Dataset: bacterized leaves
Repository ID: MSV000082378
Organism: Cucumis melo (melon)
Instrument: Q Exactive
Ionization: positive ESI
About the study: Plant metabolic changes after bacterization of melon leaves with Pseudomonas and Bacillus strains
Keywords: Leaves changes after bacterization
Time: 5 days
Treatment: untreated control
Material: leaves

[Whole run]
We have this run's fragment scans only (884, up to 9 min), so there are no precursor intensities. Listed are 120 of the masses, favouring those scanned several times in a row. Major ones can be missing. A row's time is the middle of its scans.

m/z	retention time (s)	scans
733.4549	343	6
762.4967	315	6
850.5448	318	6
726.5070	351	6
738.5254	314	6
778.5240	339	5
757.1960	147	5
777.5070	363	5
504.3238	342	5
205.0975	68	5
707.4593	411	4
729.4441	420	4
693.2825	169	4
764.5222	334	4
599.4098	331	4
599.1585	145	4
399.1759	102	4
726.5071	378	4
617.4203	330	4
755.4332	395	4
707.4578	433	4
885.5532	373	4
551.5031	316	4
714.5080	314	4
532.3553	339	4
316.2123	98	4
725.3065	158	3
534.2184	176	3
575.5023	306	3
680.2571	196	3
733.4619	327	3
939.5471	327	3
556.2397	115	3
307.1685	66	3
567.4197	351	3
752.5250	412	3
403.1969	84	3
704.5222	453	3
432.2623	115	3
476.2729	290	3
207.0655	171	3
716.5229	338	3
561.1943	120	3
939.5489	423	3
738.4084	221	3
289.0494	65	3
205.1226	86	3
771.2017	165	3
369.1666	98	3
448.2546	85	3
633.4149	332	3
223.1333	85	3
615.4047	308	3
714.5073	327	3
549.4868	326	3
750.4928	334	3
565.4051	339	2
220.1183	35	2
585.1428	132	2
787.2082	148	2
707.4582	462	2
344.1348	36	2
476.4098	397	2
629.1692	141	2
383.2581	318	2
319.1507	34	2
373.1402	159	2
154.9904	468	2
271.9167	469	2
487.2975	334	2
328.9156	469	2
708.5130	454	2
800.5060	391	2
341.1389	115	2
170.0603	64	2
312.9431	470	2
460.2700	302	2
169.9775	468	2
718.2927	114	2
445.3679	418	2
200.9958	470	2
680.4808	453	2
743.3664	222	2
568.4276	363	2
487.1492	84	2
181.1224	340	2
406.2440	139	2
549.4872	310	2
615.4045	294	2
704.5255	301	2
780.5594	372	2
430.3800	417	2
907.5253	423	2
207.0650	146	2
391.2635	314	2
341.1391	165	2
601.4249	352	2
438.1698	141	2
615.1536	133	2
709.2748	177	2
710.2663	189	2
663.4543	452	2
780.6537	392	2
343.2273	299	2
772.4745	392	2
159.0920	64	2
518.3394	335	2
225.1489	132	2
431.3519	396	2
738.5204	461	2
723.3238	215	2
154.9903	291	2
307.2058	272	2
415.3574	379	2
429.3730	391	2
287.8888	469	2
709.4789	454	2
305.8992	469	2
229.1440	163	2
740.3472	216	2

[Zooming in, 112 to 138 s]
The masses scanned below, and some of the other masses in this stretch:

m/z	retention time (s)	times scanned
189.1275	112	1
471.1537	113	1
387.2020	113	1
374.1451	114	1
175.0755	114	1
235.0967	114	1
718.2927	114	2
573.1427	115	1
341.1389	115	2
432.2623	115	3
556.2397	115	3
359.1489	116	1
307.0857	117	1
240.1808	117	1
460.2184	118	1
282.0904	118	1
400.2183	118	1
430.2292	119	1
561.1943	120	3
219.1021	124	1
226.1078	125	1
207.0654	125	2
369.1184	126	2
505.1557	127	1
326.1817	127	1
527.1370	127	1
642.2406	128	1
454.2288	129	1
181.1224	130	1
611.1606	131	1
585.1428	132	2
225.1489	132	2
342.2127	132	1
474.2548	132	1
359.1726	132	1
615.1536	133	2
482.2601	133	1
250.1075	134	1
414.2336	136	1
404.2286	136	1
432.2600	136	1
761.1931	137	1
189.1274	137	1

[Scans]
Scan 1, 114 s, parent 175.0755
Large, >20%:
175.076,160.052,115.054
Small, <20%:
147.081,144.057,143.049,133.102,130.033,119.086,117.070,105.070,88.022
Composition C11H11O2+; not identified further. (p = 1.00).
Peak assignments: 105.070 C8H9+ (C3H2O2 lost) | 115.054 C9H7+ (C2H4O2 lost) | 117.070 C9H9+ (C2H2O2 lost) | 119.086 C9H11+ (C2O2 lost) | 143.049 C10H7O+ (CH4O lost) | 144.057 C10H8O+• | 147.081 C10H11O+ (CO lost) | 160.052 C10H8O2+• | 175.076 precursor

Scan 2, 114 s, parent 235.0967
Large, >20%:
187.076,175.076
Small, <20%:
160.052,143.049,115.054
Composition C13H15O4+; not identified further. (p = 1.00).
Peak assignments: 115.054 C9H7+ (C4H8O4 lost) | 143.049 C10H7O+ (C3H8O3 lost) | 160.052 C10H8O2+• | 175.076 C11H11O2+ (C2H4O2 lost) | 187.076 C12H11O2+ (CH4O2 lost)
Ranked candidates for C13H16O5 [M+H-H2O]+: COc1cc(C2OCC3C(O)OCC23)ccc1O (in silico) (11%) | not listed (89%)

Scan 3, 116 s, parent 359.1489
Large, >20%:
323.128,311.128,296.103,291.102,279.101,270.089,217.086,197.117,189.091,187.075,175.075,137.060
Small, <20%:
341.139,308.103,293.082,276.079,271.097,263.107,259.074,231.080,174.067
C20H22O6, [M+H]+: pinoresinol or an isomer (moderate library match). COc1cc(C2OCC3C(c4ccc(O)c(OC)c4)OCC23)ccc1O. (Furanoid lignans).
Peak assignments: 137.060 C8H9O2+ | 175.075 C11H11O2+ (C9H12O4 lost) | 187.075 C12H11O2+ (C8H12O4 lost) | 189.091 C12H13O2+ (C8H10O4 lost) | 217.086 C13H13O3+ (C7H10O3 lost) | 231.080 C17H11O+ | 263.107 C18H15O2+ | 270.089 C16H14O4+• | 271.097 C16H15O4+ (C4H8O2 lost) | 279.101 C18H15O3+ | 291.102 C19H15O3+ | 293.082 C18H13O4+ | 296.103 C18H16O4+• | 311.128 C19H19O4+ (CH4O2 lost) | 323.128 C20H19O4+ (2 H2O lost) | 341.139 C20H21O5+ (H2O lost)

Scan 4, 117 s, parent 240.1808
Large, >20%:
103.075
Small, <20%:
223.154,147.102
C10H22O5, seen as [M+NH4]+; assigned to Tetraglyme, COCCOCCOCCOCCOC. (p = 0.97). Class: Organooxygen compounds.
Peak assignments: 103.075 C5H11O2+ | 147.102 C7H15O3+ | 223.154 C10H23O5+ (NH3 lost)
Ranked candidates for C10H22O5 [M+NH4]+: Tetraglyme, COCCOCCOCCOCCOC (97%) | not listed (3%)

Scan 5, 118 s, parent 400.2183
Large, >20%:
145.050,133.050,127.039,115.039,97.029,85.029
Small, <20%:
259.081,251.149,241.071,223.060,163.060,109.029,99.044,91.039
Ion C16H34NO10+, likely [M+NH4]+ of C16H30O10; structure open. (p = 1.00).
Peak assignments: 85.029 C4H5O2+ | 91.039 C3H7O3+ | 97.029 C5H5O2+ | 99.044 C5H7O2+ | 109.029 C6H5O2+ | 115.039 C5H7O3+ | 127.039 C6H7O3+ | 133.050 C5H9O4+ | 145.050 C6H9O4+ | 163.060 C6H11O5+ | 251.149 C11H23O6+ (C5H11NO4 lost)
Ranked candidates for C16H30O10 [M+NH4]+: CC(C)CCOC1OC(COC2OCC(O)C(O)C2O)C(O)C(O)C1O (13%) | CCCCCOC1OC(COC2OCC(O)C(O)C2O)C(O)C(O)C1O (in silico) (7%) | not listed (80%)

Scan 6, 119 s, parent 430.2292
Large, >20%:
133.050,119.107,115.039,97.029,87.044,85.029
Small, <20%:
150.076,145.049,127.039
Ion C17H36NO11+, likely [M+NH4]+ of C17H32O11; structure open. (p = 0.97). Class: Fatty Acyls.
Peak assignments: 85.029 C4H5O2+ | 87.044 C4H7O2+ | 97.029 C5H5O2+ | 115.039 C5H7O3+ | 119.107 C6H15O2+ | 127.039 C6H7O3+ | 133.050 C5H9O4+ | 145.049 C6H9O4+ | 150.076 C5H12NO4+

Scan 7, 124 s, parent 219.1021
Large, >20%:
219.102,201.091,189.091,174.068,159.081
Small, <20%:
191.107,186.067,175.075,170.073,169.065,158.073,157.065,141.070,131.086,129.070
Composition C13H15O3+; not identified further. (p = 1.00).
Peak assignments: 129.070 C10H9+ (C3H6O3 lost) | 131.086 C10H11+ (C3H4O3 lost) | 141.070 C11H9+ (C2H6O3 lost) | 157.065 C11H9O+ (C2H6O2 lost) | 159.081 C11H11O+ (C2H4O2 lost) | 169.065 C12H9O+ | 174.068 C11H10O2+• | 175.075 C11H11O2+ (C2H4O lost) | 189.091 C12H13O2+ (CH2O lost) | 191.107 C12H15O2+ (CO lost) | 201.091 C13H13O2+ (H2O lost) | 219.102 precursor

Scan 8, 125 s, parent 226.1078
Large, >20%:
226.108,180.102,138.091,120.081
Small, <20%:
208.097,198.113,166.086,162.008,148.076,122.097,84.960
Ion C11H16NO4+, likely [M+H]+ of C11H15NO4; structure open. (p = 0.96).
Peak assignments: 120.081 C8H10N+ (C3H6O4 lost) | 122.097 C8H12N+ (C3H4O4 lost) | 138.091 C8H12NO+ (C3H4O3 lost) | 148.076 C9H10NO+ (C2H6O3 lost) | 166.086 C9H12NO2+ (C2H4O2 lost) | 180.102 C10H14NO2+ (CH2O2 lost) | 198.113 C10H16NO3+ (CO lost) | 208.097 C11H14NO3+ (H2O lost) | 226.108 precursor

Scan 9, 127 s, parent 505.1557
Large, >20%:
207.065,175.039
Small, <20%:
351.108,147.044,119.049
Composition C21H29O14+; not identified further. (p = 1.00). Class: Fatty Acyls.
Peak assignments: 119.049 C8H7O+ | 147.044 C9H7O2+ | 175.039 C10H7O3+ | 207.065 C11H11O4+ | 351.108 C17H19O8+ (C4H10O6 lost)

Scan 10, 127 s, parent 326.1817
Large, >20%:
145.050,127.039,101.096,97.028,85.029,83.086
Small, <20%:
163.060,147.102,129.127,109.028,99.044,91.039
Ion C13H28NO8+, likely [M+NH4]+ of C13H24O8; structure open. (p = 0.98).
Peak assignments: 83.086 C6H11+ | 85.029 C4H5O2+ | 91.039 C3H7O3+ | 97.028 C5H5O2+ | 99.044 C5H7O2+ | 101.096 C6H13O+ | 109.028 C6H5O2+ | 127.039 C6H7O3+ | 129.127 C8H17O+ (C5H11NO7 lost) | 145.050 C6H9O4+ | 147.102 C7H15O3+ (C6H13NO5 lost) | 163.060 C6H11O5+ (C7H17NO3 lost)

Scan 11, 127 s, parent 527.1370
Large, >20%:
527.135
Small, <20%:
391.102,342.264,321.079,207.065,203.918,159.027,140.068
Ion C21H28NaO14+, likely [M+Na]+ of C21H28O14; structure open. (p = 0.92). Class: Fatty Acyls. Another ion of the same compound would help confirm this.
Peak assignments: 159.027 C4H8NaO5+ | 207.065 C11H11O4+ | 321.079 C10H18NaO10+ | 527.135 precursor

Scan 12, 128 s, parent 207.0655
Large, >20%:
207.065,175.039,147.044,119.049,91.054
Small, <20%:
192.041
Composition C11H11O4+; not identified further. (p = 1.00). Class: Cinnamic acids and derivatives.
Peak assignments: 91.054 C7H7+ (C4H4O4 lost) | 119.049 C8H7O+ (C3H4O3 lost) | 147.044 C9H7O2+ (C2H4O2 lost) | 175.039 C10H7O3+ (CH4O lost) | 207.065 precursor

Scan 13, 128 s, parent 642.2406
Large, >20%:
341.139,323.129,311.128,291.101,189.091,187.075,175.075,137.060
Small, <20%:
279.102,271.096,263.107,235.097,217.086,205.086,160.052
Ion C29H40NO15+, likely [M+NH4]+ of C29H36O15; structure open. (p = 0.99). Class: Lignan glycosides.
Peak assignments: 137.060 C8H9O2+ | 175.075 C11H11O2+ | 187.075 C12H11O2+ | 189.091 C12H13O2+ | 205.086 C12H13O3+ | 217.086 C13H13O3+ | 235.097 C13H15O4+ | 263.107 C18H15O2+ | 271.096 C16H15O4+ | 279.102 C18H15O3+ | 291.101 C19H15O3+ | 311.128 C19H19O4+ | 323.129 C20H19O4+ | 341.139 C20H21O5+

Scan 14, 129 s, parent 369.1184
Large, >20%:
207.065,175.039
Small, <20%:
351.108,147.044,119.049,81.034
Composition C17H21O9+; not identified further. (p = 1.00). Class: Cinnamic acids and derivatives.
Peak assignments: 81.034 C5H5O+ | 119.049 C8H7O+ | 147.044 C9H7O2+ | 175.039 C10H7O3+ (C7H14O6 lost) | 207.065 C11H11O4+ (C6H10O5 lost) | 351.108 C17H19O8+ (H2O lost)

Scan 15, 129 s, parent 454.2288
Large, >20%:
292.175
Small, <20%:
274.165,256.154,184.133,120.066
Composition C19H36NO11+; not identified further. (p = 0.93). Class: Fatty Acyls.
Peak assignments: 120.066 C4H10NO3+ | 184.133 C10H18NO2+ | 256.154 C13H22NO4+ (C6H14O7 lost) | 274.165 C13H24NO5+ (C6H12O6 lost) | 292.175 C13H26NO6+ (C6H10O5 lost)

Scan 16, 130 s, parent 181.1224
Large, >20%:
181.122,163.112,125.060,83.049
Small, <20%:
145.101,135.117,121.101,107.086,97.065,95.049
Ion C11H17O2+, likely [M+H]+ of C11H16O2; structure open. (p = 0.96).
Peak assignments: 83.049 C5H7O+ (C6H10O lost) | 95.049 C6H7O+ (C5H10O lost) | 97.065 C6H9O+ (C5H8O lost) | 107.086 C8H11+ (C3H6O2 lost) | 121.101 C9H13+ (C2H4O2 lost) | 125.060 C7H9O2+ (C4H8 lost) | 135.117 C10H15+ (CH2O2 lost) | 145.101 C11H13+ (2 H2O lost) | 163.112 C11H15O+ (H2O lost) | 181.122 precursor
Ranked candidates for C11H16O2 [M+H]+: 3-methyl-1-(7-oxabicyclo[2.2.1]heptan-2-yl)but-2-en-1-one, CC(C)=CC(=O)C1CC2CCC1O2 (6%) | 2,2-dimethyl-5,6,7,8-tetrahydro-3H-chromen-4-one, CC1(C)CC(=O)C2=C(CCCC2)O1 (6%) | CC(C)=CC(=O)CC1CCCC1=O (in silico) (3%) | not listed (85%)

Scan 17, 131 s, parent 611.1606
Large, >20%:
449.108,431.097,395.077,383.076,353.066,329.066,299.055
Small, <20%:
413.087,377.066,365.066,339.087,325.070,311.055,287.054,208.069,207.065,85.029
Composition C27H31O16+; not identified further. (p = 1.00). Class: Flavonoids.
Peak assignments: 85.029 C4H5O2+ | 207.065 C11H11O4+ | 287.054 C15H11O6+ | 299.055 C16H11O6+ | 311.055 C17H11O6+ | 325.070 C18H13O6+ | 329.066 C17H13O7+ | 339.087 C19H15O6+ | 353.066 C19H13O7+ | 383.076 C20H15O8+ | 413.087 C21H17O9+ (C6H14O7 lost) | 431.097 C21H19O10+ (C6H12O6 lost) | 449.108 C21H21O11+ (C6H10O5 lost)

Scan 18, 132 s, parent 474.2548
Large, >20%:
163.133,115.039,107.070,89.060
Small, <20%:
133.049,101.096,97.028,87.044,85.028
Ion C19H40NO12+, likely [M+NH4]+ of C19H36O12; structure open. (p = 0.99).
Peak assignments: 85.028 C4H5O2+ | 87.044 C4H7O2+ | 89.060 C4H9O2+ | 97.028 C5H5O2+ | 101.096 C6H13O+ | 107.070 C4H11O3+ | 115.039 C5H7O3+ | 133.049 C5H9O4+ | 163.133 C8H19O3+

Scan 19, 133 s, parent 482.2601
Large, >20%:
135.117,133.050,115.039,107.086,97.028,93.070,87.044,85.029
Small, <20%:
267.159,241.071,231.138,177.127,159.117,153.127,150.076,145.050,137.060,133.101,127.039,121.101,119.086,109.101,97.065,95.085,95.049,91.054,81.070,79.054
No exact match. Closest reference: a known compound, CC1(C)C2CC=C(COC3OC(COC4OCC(O)(CO)C4O)C(O)C(O)C3O)C1C2 ([M+NH4]+ 464.2490), shifted by +18.0106 (+H2O). (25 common, 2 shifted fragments) That gives C21H40NO11+. The scaffold is a hypothesis.
Peak assignments: 79.054 C6H7+ | 81.070 C6H9+ | 85.029 C4H5O2+ | 87.044 C4H7O2+ | 91.054 C7H7+ | 93.070 C7H9+ | 95.049 C6H7O+ | 95.085 C7H11+ | 97.028 C5H5O2+ | 97.065 C6H9O+ | 107.086 C8H11+ | 109.101 C8H13+ | 115.039 C5H7O3+ | 127.039 C6H7O3+ | 133.050 C5H9O4+ | 133.101 C10H13+ | 135.117 C10H15+ | 145.050 C6H9O4+ | 150.076 C5H12NO4+ | 153.127 C10H17O+ | 159.117 C12H15+ | 177.127 C12H17O+

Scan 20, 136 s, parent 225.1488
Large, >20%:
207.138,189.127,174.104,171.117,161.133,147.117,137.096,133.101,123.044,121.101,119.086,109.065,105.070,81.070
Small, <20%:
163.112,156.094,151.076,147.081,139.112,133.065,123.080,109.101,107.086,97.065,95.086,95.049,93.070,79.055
Composition C13H21O3+; not identified further. (p = 1.00).
Peak assignments: 79.055 C6H7+ (C7H14O3 lost) | 81.070 C6H9+ (C7H12O3 lost) | 93.070 C7H9+ (C6H12O3 lost) | 95.049 C6H7O+ (C7H14O2 lost) | 95.086 C7H11+ (C6H10O3 lost) | 97.065 C6H9O+ (C7H12O2 lost) | 105.070 C8H9+ (C5H12O3 lost) | 107.086 C8H11+ (C5H10O3 lost) | 109.065 C7H9O+ (C6H12O2 lost) | 109.101 C8H13+ (C5H8O3 lost) | 119.086 C9H11+ (C4H10O3 lost) | 121.101 C9H13+ (C4H8O3 lost) | 123.044 C7H7O2+ (C6H14O lost) | 123.080 C8H11O+ (C5H10O2 lost) | 133.101 C10H13+ (C3H8O3 lost) | 137.096 C9H13O+ (C4H8O2 lost) | 139.112 C9H15O+ (C4H6O2 lost) | 147.081 C10H11O+ | 147.117 C11H15+ (C2H6O3 lost) | 151.076 C9H11O2+ (C4H10O lost) | 156.094 C12H12+• | 161.133 C12H17+ (CH2O2 + H2O lost) | 163.112 C11H15O+ (C2H6O2 lost) | 171.117 C13H15+ (3 H2O lost) | 174.104 C12H14O+• | 189.127 C13H17O+ (2 H2O lost) | 207.138 C13H19O2+ (H2O lost)

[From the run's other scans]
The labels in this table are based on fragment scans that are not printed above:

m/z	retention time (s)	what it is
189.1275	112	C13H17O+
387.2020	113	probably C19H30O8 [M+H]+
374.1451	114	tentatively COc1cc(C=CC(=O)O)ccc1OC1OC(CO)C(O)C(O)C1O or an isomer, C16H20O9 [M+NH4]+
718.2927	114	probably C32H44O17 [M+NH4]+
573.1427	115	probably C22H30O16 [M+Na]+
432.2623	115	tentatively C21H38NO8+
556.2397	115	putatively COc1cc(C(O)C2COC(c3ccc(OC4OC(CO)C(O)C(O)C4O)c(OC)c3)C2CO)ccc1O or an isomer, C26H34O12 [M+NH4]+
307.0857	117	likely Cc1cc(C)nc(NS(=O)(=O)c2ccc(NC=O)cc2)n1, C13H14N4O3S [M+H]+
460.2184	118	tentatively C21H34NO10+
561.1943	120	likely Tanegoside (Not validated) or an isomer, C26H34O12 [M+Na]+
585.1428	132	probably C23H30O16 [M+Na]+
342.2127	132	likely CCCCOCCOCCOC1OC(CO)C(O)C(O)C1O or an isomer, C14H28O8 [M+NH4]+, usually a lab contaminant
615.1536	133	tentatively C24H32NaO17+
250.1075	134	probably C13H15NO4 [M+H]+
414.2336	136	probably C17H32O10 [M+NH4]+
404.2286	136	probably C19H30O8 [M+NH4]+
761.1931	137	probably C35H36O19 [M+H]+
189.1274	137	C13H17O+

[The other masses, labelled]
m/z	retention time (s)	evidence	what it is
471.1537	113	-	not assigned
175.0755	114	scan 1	C11H11O2+
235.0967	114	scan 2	C13H15O4+
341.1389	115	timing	probably [M+H-H2O]+ of the molecule that gives 359.1489 (tentatively pinoresinol or an isomer)
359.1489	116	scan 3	tentatively pinoresinol or an isomer, C20H22O6 [M+H]+
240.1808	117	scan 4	Tetraglyme, C10H22O5 [M+NH4]+, usually a lab contaminant
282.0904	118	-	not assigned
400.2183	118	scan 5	probably C16H30O10 [M+NH4]+
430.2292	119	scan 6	probably C17H32O11 [M+NH4]+
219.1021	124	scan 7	C13H15O3+
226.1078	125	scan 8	probably C11H15NO4 [M+H]+
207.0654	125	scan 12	C11H11O4+
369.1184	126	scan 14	C17H21O9+
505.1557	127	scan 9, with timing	probably [M+H]+ of the molecule that gives 527.1370 (C21H28O14)
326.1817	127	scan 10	probably C13H24O8 [M+NH4]+
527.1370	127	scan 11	probably C21H28O14 [M+Na]+
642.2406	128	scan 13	probably C29H36O15 [M+NH4]+
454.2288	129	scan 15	C19H36NO11+
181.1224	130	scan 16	probably C11H16O2 [M+H]+
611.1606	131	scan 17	C27H31O16+
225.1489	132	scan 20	C13H21O3+
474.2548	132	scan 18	probably C19H36O12 [M+NH4]+
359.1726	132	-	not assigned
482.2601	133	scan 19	C21H40NO11+
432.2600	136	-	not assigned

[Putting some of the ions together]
- At 116 s, 2 masses probably come from one molecule, tentatively pinoresinol or an isomer (C20H22O6): 359.1489 [M+H]+ and 341.1389 [M+H-H2O]+.
- At 127 s, 2 masses probably come from one molecule, C21H28O14: 527.1370 [M+Na]+ and 505.1557 [M+H]+.